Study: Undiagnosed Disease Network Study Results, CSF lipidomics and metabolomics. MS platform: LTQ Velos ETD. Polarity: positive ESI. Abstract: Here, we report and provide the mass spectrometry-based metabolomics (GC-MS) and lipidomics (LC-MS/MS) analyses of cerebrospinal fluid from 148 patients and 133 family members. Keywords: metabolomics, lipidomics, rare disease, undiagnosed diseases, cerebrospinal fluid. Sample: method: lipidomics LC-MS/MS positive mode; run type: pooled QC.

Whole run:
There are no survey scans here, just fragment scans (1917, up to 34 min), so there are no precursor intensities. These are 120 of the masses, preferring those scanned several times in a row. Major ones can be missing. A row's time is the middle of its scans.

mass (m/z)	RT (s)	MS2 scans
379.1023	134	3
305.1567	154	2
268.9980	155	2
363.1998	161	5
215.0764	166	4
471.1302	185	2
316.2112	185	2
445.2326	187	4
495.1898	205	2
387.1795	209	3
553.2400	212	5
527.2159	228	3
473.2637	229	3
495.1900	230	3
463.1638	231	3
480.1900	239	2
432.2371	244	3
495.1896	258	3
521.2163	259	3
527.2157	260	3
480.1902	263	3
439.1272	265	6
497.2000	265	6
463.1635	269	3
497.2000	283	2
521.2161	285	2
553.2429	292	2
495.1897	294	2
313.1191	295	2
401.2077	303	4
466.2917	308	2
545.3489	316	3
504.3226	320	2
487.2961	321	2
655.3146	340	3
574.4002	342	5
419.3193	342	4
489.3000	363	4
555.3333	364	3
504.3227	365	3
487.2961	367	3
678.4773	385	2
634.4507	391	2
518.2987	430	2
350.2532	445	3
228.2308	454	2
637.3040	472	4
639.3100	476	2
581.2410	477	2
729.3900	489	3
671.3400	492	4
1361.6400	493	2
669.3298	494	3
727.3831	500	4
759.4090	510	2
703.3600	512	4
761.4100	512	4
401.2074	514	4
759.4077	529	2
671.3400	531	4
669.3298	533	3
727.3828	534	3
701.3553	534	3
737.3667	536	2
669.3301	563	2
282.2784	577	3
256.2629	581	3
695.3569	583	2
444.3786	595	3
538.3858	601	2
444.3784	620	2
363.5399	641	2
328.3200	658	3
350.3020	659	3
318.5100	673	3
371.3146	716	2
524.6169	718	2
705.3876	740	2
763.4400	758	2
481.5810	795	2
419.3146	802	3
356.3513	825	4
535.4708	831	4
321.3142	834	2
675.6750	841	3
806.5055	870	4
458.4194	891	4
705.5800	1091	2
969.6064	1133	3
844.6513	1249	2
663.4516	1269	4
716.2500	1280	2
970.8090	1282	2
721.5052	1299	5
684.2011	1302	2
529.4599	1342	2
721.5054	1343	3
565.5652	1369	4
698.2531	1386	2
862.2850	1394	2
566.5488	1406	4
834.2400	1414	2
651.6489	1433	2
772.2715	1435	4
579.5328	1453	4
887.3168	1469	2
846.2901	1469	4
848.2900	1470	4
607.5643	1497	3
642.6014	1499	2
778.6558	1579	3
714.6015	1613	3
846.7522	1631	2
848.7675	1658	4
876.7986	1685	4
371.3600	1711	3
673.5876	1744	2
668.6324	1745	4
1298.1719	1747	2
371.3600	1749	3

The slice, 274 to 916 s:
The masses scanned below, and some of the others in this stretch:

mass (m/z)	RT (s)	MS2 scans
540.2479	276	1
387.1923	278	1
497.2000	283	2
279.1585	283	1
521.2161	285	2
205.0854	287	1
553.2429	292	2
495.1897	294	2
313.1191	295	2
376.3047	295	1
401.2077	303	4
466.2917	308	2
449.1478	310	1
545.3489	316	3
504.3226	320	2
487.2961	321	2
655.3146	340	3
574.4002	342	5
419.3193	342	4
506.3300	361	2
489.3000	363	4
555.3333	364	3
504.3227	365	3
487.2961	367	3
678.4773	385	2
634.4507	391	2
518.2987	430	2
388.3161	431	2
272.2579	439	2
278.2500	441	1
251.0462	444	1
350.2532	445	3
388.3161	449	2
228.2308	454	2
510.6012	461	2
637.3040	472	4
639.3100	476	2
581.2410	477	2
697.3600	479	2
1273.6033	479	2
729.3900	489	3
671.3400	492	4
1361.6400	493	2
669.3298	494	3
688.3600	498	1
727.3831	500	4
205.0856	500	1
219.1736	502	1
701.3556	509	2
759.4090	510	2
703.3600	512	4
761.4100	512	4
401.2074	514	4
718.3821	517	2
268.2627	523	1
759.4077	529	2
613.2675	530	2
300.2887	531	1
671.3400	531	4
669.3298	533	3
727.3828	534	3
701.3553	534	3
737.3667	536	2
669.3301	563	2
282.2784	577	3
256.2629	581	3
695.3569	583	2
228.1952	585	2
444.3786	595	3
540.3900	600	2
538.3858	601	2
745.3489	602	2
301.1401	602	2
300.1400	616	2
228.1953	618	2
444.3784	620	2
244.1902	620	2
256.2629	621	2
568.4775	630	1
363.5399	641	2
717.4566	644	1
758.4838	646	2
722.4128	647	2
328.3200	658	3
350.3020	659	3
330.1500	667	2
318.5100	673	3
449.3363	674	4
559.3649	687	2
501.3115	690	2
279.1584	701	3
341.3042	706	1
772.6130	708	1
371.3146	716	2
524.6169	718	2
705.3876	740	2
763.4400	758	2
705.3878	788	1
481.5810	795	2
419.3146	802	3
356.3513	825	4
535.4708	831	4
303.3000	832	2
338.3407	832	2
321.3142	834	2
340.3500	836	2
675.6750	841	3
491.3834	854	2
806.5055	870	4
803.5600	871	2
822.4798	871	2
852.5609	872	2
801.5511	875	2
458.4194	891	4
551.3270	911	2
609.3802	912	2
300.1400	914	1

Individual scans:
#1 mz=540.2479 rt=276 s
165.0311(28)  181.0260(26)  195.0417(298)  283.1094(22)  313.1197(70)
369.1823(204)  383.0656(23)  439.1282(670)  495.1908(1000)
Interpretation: Losses from the precursor: C2H7N to 495.1908. Tentative formulas, best first: C25H44KNO7P+, score 0.18.

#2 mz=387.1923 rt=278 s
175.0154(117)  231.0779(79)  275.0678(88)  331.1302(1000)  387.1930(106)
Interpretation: Losses from the precursor: C4H8 to 331.1302. Tentative formulas, best first: C19H32O6P+, score 0.49.

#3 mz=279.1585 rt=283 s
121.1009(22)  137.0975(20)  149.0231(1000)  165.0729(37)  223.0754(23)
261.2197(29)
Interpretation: [M+H]+ of C16H22O4; a weak lead is Dibutyl phthalate, CCCCOC(=O)c1ccccc1C(=O)OCCCC or something close to it. Confidence 0.52. Likely class: Benzene and substituted derivatives.
Peak formulas, by exact mass:
- 149.0231 C8H5O3+ loss of C8H18O

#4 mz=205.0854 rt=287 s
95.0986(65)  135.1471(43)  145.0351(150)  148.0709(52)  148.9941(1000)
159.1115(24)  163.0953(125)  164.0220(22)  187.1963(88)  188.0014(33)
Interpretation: Tentative composition C12H13O3+. This scan alone may not settle the call. Some main peaks are unassigned, so the spectrum may be mixed.

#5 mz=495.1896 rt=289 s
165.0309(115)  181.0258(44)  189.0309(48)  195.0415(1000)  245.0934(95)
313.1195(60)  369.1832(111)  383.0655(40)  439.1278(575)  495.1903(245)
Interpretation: Losses from the precursor: C4H8 to 439.1278. Tentative formulas, best first: C21H37O9P2+, score 0.88. Top candidate: [M+H]+ of C21H36O9P2. If C21H37O9P2+: assigned product ions: 439.1278 C17H29O9P2+, 383.0655 C13H21O9P2+, 369.1832 C19H30O5P+, 313.1195 C15H22O5P+, 245.0934 C11H18O4P+, 195.0415 C6H12O5P+, 189.0309 C7H10O4P+, 181.0258 C5H10O5P+, 165.0309 C5H10O4P+.

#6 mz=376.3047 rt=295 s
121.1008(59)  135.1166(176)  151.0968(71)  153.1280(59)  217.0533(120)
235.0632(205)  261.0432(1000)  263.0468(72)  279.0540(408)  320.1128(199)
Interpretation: Low-mass fragments fit 135.1166 C10H15+, 121.1008 C9H13+.

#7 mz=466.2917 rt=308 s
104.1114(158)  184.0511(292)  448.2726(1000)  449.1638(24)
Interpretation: Tentative composition C22H45NO7P+. This scan alone may not settle the call. Some main peaks are unassigned, so the spectrum may be mixed.

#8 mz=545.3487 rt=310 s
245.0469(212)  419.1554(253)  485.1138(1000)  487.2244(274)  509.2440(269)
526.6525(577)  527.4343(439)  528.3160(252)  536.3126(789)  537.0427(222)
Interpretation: Tentative composition C31H50N2O4P+. Another ion of the same compound would help confirm this. Some main peaks are unassigned, so the spectrum may be mixed.

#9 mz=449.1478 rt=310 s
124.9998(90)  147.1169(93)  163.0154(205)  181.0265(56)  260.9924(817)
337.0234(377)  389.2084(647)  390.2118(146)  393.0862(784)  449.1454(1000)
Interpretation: Losses from the precursor: C4H8 to 393.0862. Low-mass fragments fit 147.1169 C11H15+.

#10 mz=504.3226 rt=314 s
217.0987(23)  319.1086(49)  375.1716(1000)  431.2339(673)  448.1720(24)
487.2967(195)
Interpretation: Tentative composition C29H47NO4P+. Confidence 0.59.
Peak formulas, by exact mass:
- 319.1086 C17H20O4P+ loss of C12H27N
- 375.1716 C21H28O4P+ loss of C8H19N
- 431.2339 C25H36O4P+ loss of C4H11N
- 487.2967 C29H44O4P+ loss of NH3
Ranked candidates for C29H43O4P [M+NH4]+:
- CC(C)(C)c1cc2c(c(C(C)(C)C)c1)OP(=O)(O)Oc1c(cc(C(C)(C)C)cc1C(C)(C)C)C2 (47%)
- none of these (53%)

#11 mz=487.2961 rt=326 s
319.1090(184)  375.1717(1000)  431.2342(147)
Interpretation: Tentatively CC(C)(C)c1cc2c(c(C(C)(C)C)c1)OP(=O)(O)Oc1c(cc(C(C)(C)C)cc1C(C)(C)C)C2 (C29H43O4P, [M+H]+). Confidence 0.54.
Peak formulas, by exact mass:
- 319.1090 C17H20O4P+ loss of C12H24
- 375.1717 C21H28O4P+ loss of C8H16
- 431.2342 C25H36O4P+ loss of C4H8
Ranked candidates for C29H43O4P [M+H]+:
- CC(C)(C)c1cc2c(c(C(C)(C)C)c1)OP(=O)(O)Oc1c(cc(C(C)(C)C)cc1C(C)(C)C)C2 (54%)
- CC(C)(C)c1ccc2c(C(C)(C)C)c1Cc1c(C(C)(C)C)ccc(c1C(C)(C)C)OP(=O)(O)O2 (4%)
- COP1(=O)Oc2c(cc(C(C)(C)C)cc2C(C)(C)C)-c2cc(C(C)(C)C)cc(C(C)(C)C)c2O1 (4%)
- CC(C)(C)c1cc2c(c(C(C)(C)C)c1)Cc1c(cc(C(C)(C)C)cc1C(C)(C)C)OP(=O)(O)O2 (4%)
- none of these (34%)

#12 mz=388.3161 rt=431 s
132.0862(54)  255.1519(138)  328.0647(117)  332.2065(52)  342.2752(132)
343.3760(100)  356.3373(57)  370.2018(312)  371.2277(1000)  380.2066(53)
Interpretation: Tentative composition C20H42N3O4+. Another ion of the same compound would help confirm this. Some main peaks are unassigned, so the spectrum may be mixed.

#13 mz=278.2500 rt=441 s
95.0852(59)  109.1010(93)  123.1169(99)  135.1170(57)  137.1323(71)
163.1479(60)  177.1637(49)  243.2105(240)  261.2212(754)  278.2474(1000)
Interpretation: Tentative composition C18H32NO+. Confidence 0.80.
Peak formulas, by exact mass:
- 95.0852 C7H11+ loss of C11H21NO
- 109.1010 C8H13+ loss of C10H19NO
- 123.1169 C9H15+ loss of C9H17NO
- 135.1170 C10H15+ loss of C8H17NO
- 137.1323 C10H17+ loss of C8H15NO
- 163.1479 C12H19+ loss of C6H13NO
- 177.1637 C13H21+ loss of C5H11NO
- 243.2105 C18H27+ loss of H2O + NH3
- 261.2212 C18H29O+ loss of NH3
- 278.2474 C18H32NO+ (precursor)

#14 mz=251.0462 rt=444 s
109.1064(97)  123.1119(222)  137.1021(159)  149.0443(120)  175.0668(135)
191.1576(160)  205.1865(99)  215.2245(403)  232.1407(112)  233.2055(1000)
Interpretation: Unknown.

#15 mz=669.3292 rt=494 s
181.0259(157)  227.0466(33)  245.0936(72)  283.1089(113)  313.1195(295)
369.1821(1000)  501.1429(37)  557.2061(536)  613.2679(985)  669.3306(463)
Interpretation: Losses from the precursor: C4H8 to 613.2679. Tentative formulas, best first: C34H55O9P2+, score 0.19.

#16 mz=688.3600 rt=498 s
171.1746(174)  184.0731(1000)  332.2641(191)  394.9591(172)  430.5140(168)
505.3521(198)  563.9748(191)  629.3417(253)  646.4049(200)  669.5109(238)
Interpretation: Low-mass fragments fit 171.1746 C11H23O+.

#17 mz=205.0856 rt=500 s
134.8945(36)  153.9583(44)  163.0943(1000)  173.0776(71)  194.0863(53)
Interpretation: Tentative composition C12H13O3+. This scan alone may not settle the call.

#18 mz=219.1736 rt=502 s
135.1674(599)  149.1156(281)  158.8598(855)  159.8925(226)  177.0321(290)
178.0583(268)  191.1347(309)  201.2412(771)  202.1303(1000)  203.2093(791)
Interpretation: Tentative composition C15H23O+. This scan alone may not settle the call. Some main peaks are unassigned, so the spectrum may be mixed.

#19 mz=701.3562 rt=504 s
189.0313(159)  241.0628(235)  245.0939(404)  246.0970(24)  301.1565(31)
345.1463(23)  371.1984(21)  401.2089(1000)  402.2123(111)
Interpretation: Tentative composition C35H59O10P2+. Confidence 0.75.
Peak formulas, by exact mass:
- 189.0313 C7H10O4P+
- 241.0628 C11H14O4P+
- 245.0939 C11H18O4P+
- 401.2089 C20H34O6P+

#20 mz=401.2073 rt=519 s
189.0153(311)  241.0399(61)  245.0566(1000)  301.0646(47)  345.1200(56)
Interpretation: Tentative composition C22H34KO4+. Another ion of the same compound would help confirm this. Confidence 0.70.
Peak formulas, by exact mass:
- 245.0566 C12H14KO3+ loss of C10H20O

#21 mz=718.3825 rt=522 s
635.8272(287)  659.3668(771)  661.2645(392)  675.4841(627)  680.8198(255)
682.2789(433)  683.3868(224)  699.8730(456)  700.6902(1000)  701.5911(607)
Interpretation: Tentative composition C35H62NO10P2+. Another ion of the same compound would help confirm this. Some main peaks are unassigned, so the spectrum may be mixed.

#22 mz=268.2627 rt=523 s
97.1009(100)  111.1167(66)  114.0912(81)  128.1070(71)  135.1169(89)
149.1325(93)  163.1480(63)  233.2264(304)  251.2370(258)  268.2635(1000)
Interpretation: A weak lead: FA 17:1 amide, C17H33NO, [M+H]+. Confidence 0.62.
Peak formulas, by exact mass:
- 97.1009 C7H13+ loss of C10H21NO
- 111.1167 C8H15+ loss of C9H19NO
- 114.0912 C6H12NO+ loss of C11H22
- 128.1070 C7H14NO+ loss of C10H20
- 135.1169 C10H15+
- 233.2264 C17H29+ loss of H2O + NH3
- 251.2370 C17H31O+ loss of NH3
- 268.2635 C17H34NO+ (precursor)

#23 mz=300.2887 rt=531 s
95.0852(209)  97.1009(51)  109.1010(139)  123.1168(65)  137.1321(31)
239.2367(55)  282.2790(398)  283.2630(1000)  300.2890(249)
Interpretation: [M+H]+ of C18H37NO2; probably Palmitoylethanolamide, CCCCCCCCCCCCCCCC(=O)NCCO or a near isomer. Confidence 0.75. Likely class: Organonitrogen compounds.
Peak formulas, by exact mass:
- 95.0852 C7H11+
- 97.1009 C7H13+
- 109.1010 C8H13+
- 123.1168 C9H15+
- 239.2367 C16H31O+ loss of C2H7NO
- 282.2790 C18H36NO+ loss of H2O
- 283.2630 C18H35O2+ loss of NH3
- 300.2890 C18H38NO2+ (precursor)

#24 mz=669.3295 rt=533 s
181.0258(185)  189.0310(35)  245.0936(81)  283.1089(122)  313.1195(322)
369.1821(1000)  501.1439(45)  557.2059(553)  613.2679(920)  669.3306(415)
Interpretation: Losses from the precursor: C4H8 to 613.2679. Tentative formulas, best first: C34H55O9P2+, score 0.28.

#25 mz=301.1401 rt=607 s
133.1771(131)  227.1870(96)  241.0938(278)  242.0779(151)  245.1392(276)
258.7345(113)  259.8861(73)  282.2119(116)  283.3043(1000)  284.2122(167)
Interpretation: The ion is C16H22NaO4+. Another ion of the same compound would help confirm this.

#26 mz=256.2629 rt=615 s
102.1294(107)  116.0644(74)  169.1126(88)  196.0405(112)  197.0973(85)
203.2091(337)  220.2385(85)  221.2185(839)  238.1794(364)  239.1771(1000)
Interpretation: Tentative composition C16H34NO+. This scan alone may not settle the call. Some main peaks are unassigned, so the spectrum may be mixed.

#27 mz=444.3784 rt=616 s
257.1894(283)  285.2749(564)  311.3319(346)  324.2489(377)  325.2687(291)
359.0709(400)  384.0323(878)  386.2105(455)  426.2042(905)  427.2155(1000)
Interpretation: Reads as siloxane background ion. This scan alone may not settle the call. Confidence 0.93.

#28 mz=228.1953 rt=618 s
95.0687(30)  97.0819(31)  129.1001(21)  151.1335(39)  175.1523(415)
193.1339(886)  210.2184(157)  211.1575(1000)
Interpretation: The ion is C13H26NO2+. This scan alone may not settle the call. Some main peaks are unassigned, so the spectrum may be mixed.

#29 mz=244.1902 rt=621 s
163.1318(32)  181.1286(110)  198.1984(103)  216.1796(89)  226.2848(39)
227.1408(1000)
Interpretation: Tentative composition C13H26NO3+. This scan alone may not settle the call. Some main peaks are unassigned, so the spectrum may be mixed.

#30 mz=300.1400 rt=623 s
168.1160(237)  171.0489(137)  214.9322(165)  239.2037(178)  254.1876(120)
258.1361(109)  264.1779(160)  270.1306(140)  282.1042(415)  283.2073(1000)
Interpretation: Losses from the precursor: CH2O to 270.1306.

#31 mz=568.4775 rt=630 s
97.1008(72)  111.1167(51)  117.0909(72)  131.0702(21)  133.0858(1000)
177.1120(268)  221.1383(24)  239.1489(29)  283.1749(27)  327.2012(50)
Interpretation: [M+NH4]+ of C30H62O8; a weak lead is CCCCCCCCCCCCCCCCOCCOCCOCCOCCOCCOCCOCCO or something close to it. Confidence 0.64. Likely class: Organooxygen compounds.
Peak formulas, by exact mass:
- 97.1008 C7H13+
- 111.1167 C8H15+
- 117.0909 C6H13O2+
- 327.2012 C14H31O8+

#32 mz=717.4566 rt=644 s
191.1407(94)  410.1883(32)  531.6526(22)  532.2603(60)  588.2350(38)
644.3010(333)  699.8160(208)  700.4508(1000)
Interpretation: Tentative composition C42H61N4O6+. This scan alone may not settle the call.

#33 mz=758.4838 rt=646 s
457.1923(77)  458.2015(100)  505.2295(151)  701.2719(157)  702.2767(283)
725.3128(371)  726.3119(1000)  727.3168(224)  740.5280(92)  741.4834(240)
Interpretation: Tentative composition C44H64N5O6+. Another ion of the same compound would help confirm this. Some main peaks are unassigned, so the spectrum may be mixed.

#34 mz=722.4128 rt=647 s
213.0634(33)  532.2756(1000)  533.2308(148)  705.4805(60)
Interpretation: Tentative composition C42H57N3NaO6+. This scan alone may not settle the call.

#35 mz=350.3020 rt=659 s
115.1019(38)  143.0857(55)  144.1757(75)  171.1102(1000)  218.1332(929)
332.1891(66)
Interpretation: Tentative composition C20H41NNaO2+. Another ion of the same compound would help confirm this. Some main peaks are unassigned, so the spectrum may be mixed.

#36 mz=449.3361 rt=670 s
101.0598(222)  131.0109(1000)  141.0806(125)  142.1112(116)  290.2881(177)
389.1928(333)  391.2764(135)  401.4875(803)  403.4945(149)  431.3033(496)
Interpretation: Tentative composition C26H45N2O4+. This scan alone may not settle the call. Some main peaks are unassigned, so the spectrum may be mixed.

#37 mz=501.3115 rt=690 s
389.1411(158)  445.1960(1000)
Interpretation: Tentative composition C30H46O4P+. This scan alone may not settle the call. Some main peaks are unassigned, so the spectrum may be mixed.

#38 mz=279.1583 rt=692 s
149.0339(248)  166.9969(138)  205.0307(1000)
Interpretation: Tentative composition C16H23O4+. Some main peaks are unassigned, so the spectrum may be mixed.

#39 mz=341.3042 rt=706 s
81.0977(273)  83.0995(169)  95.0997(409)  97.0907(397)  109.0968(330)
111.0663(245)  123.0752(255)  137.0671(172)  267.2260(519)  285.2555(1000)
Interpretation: Tentative composition C21H41O3+. This scan alone may not settle the call. Some main peaks are unassigned, so the spectrum may be mixed.

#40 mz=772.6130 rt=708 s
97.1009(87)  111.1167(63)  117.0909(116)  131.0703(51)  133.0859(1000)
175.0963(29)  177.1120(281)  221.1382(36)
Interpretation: [M+NH4]+ of C40H82O12; a weak lead is CCCCCCCCCCCCCCCCCCOCCOCCOCCOCCOCCOCCOCCOCCOCCOCCOCCO or something close to it. Confidence 0.59. Likely class: Organooxygen compounds.
Peak formulas, by exact mass:
- 97.1009 C7H13+
- 111.1167 C8H15+
- 117.0909 C6H13O2+
- 131.0703 C6H11O3+
- 133.0859 C6H13O3+
- 177.1120 C8H17O4+

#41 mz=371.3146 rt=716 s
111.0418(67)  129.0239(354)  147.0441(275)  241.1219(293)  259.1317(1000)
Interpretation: The ion is C22H43O4+. This scan alone may not settle the call. Some main peaks are unassigned, so the spectrum may be mixed.

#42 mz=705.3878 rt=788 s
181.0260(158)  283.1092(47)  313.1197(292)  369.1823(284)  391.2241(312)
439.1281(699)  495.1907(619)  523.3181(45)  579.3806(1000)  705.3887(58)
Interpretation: Tentative formulas, best first: C35H63O10P2+, score 0.18.

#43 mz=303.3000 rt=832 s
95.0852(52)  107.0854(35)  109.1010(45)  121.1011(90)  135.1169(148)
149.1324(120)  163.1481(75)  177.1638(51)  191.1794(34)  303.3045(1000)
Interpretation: Low-mass fragments fit 95.0852 C7H11+. Tentative formulas, best first: C17H39N2O2+, score 0.31.

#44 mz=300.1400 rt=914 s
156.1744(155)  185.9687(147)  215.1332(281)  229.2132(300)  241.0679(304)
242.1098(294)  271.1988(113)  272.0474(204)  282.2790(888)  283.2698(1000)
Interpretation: Losses from the precursor: C3H9N to 241.0679.

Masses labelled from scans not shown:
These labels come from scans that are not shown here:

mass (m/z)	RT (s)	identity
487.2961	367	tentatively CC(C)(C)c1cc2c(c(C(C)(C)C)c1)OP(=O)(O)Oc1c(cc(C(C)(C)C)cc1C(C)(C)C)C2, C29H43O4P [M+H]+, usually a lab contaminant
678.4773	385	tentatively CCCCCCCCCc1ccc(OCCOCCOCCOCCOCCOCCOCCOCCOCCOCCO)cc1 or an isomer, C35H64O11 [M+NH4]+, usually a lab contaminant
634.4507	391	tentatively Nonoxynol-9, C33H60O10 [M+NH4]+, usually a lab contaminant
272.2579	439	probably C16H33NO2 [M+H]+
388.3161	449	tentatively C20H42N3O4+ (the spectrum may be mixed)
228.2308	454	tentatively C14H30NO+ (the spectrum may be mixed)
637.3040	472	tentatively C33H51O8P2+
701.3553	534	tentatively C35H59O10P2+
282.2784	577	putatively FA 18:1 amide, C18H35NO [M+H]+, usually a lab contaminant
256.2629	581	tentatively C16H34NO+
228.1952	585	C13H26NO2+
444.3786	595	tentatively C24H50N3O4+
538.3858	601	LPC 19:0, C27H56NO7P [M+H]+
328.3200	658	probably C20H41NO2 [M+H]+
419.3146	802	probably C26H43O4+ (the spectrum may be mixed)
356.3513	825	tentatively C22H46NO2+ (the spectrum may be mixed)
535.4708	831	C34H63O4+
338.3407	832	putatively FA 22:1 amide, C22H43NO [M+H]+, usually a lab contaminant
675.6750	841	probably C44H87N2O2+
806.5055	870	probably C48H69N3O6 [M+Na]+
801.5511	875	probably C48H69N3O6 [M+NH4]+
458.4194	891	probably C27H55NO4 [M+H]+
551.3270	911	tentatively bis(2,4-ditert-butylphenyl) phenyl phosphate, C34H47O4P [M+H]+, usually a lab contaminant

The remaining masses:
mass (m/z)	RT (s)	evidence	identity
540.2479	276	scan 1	unknown
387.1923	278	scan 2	unknown
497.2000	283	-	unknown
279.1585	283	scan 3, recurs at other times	tentatively Dibutyl phthalate or an isomer, C16H22O4 [M+H]+, usually a lab contaminant (perhaps background, or a peak's tail)
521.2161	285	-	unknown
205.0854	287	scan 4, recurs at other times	tentatively C12H13O3+ (the spectrum may be mixed) (perhaps background, or a peak's tail)
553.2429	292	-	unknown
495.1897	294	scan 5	unknown
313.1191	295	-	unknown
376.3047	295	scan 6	unknown
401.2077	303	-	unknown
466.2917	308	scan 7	tentatively C22H45NO7P+ (the spectrum may be mixed)
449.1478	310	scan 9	unknown
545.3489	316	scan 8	tentatively C31H50N2O4P+ (the spectrum may be mixed)
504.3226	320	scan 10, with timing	probably [M+NH4]+ of the molecule that gives 487.2961 (C29H43O4P), usually a lab contaminant
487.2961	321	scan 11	tentatively CC(C)(C)c1cc2c(c(C(C)(C)C)c1)OP(=O)(O)Oc1c(cc(C(C)(C)C)cc1C(C)(C)C)C2, C29H43O4P [M+H]+, usually a lab contaminant
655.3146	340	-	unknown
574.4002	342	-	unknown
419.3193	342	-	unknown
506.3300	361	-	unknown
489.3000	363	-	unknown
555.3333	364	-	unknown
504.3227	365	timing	probably [M+NH4]+ of the molecule that gives 487.2961 (C29H43O4P), usually a lab contaminant
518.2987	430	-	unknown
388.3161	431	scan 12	tentatively C20H42N3O4+ (the spectrum may be mixed)
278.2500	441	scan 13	tentatively C18H32NO+
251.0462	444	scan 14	unknown
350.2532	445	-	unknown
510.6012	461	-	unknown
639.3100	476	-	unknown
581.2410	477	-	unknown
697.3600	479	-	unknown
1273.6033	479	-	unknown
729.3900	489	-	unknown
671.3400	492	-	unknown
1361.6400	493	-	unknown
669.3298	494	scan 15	unknown
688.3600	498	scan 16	unknown
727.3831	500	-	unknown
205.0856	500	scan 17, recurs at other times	tentatively C12H13O3+ (perhaps background, or a peak's tail)
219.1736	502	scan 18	tentatively C15H23O+ (the spectrum may be mixed)
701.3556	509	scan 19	tentatively C35H59O10P2+
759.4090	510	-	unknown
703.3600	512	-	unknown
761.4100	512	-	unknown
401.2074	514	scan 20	tentatively C22H34KO4+
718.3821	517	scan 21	tentatively C35H62NO10P2+ (the spectrum may be mixed)
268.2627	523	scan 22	tentatively FA 17:1 amide, C17H33NO [M+H]+, usually a lab contaminant
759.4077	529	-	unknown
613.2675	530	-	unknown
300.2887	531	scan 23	likely Palmitoylethanolamide or an isomer, C18H37NO2 [M+H]+
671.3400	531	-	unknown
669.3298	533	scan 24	unknown
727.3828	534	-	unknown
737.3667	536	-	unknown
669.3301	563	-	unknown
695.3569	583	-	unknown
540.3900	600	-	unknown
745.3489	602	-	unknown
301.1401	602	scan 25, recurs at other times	probably C16H22NaO4+ (perhaps background, or a peak's tail)
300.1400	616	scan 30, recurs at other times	unknown (perhaps background, or a peak's tail)
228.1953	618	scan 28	probably C13H26NO2+ (the spectrum may be mixed)
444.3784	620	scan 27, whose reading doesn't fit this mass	unknown
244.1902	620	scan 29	tentatively C13H26NO3+ (the spectrum may be mixed)
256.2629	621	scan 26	tentatively C16H34NO+ (the spectrum may be mixed)
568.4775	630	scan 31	tentatively CCCCCCCCCCCCCCCCOCCOCCOCCOCCOCCOCCOCCO or an isomer, C30H62O8 [M+NH4]+, usually a lab contaminant
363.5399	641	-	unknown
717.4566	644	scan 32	tentatively C42H61N4O6+
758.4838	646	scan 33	tentatively C44H64N5O6+ (the spectrum may be mixed)
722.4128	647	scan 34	tentatively C42H57N3NaO6+
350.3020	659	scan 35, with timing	probably [M+Na]+ of the molecule that gives 328.3200 (C20H41NO2)
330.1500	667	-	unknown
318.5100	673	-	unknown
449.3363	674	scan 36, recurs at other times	tentatively C26H45N2O4+ (the spectrum may be mixed) (perhaps background, or a peak's tail)
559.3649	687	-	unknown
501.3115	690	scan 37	tentatively C30H46O4P+ (the spectrum may be mixed)
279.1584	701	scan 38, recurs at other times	tentatively C16H23O4+ (the spectrum may be mixed) (perhaps background, or a peak's tail)
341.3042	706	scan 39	tentatively C21H41O3+ (the spectrum may be mixed)
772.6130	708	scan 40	tentatively CCCCCCCCCCCCCCCCCCOCCOCCOCCOCCOCCOCCOCCOCCOCCOCCOCCO or an isomer, C40H82O12 [M+NH4]+, usually a lab contaminant
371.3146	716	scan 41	probably C22H43O4+ (the spectrum may be mixed)
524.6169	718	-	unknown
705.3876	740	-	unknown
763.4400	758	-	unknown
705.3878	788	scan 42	unknown
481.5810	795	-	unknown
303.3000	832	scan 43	unknown
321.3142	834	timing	probably [M+H-NH3]+ of the molecule that gives 338.3407 (putatively FA 22:1 amide), usually a lab contaminant
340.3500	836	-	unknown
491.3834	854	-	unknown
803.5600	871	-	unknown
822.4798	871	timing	probably [M+K]+ of the molecule that gives 801.5511 (C48H69N3O6)
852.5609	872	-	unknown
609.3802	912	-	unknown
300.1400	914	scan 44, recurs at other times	unknown (perhaps background, or a peak's tail)

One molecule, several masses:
- At 321 s, 2 masses probably come from one molecule, tentatively CC(C)(C)c1cc2c(c(C(C)(C)C)c1)OP(=O)(O)Oc1c(cc(C(C)(C)C)cc1C(C)(C)C)C2 (C29H43O4P), usually a lab contaminant: 487.2961 [M+H]+ and 504.3226 [M+NH4]+.
- At 367 s, 2 masses probably come from one molecule, tentatively CC(C)(C)c1cc2c(c(C(C)(C)C)c1)OP(=O)(O)Oc1c(cc(C(C)(C)C)cc1C(C)(C)C)C2 (C29H43O4P), usually a lab contaminant: 487.2961 [M+H]+ and 504.3227 [M+NH4]+.
- At 658 s, 2 masses probably come from one molecule, C20H41NO2: 328.3200 [M+H]+ and 350.3020 [M+Na]+.
- At 832 s, 2 masses probably come from one molecule, putatively FA 22:1 amide (C22H43NO), usually a lab contaminant: 338.3407 [M+H]+ and 321.3142 [M+H-NH3]+.
- At 875 s, 2 masses probably come from one molecule, C48H69N3O6: 801.5511 [M+NH4]+ and 822.4798 [M+K]+.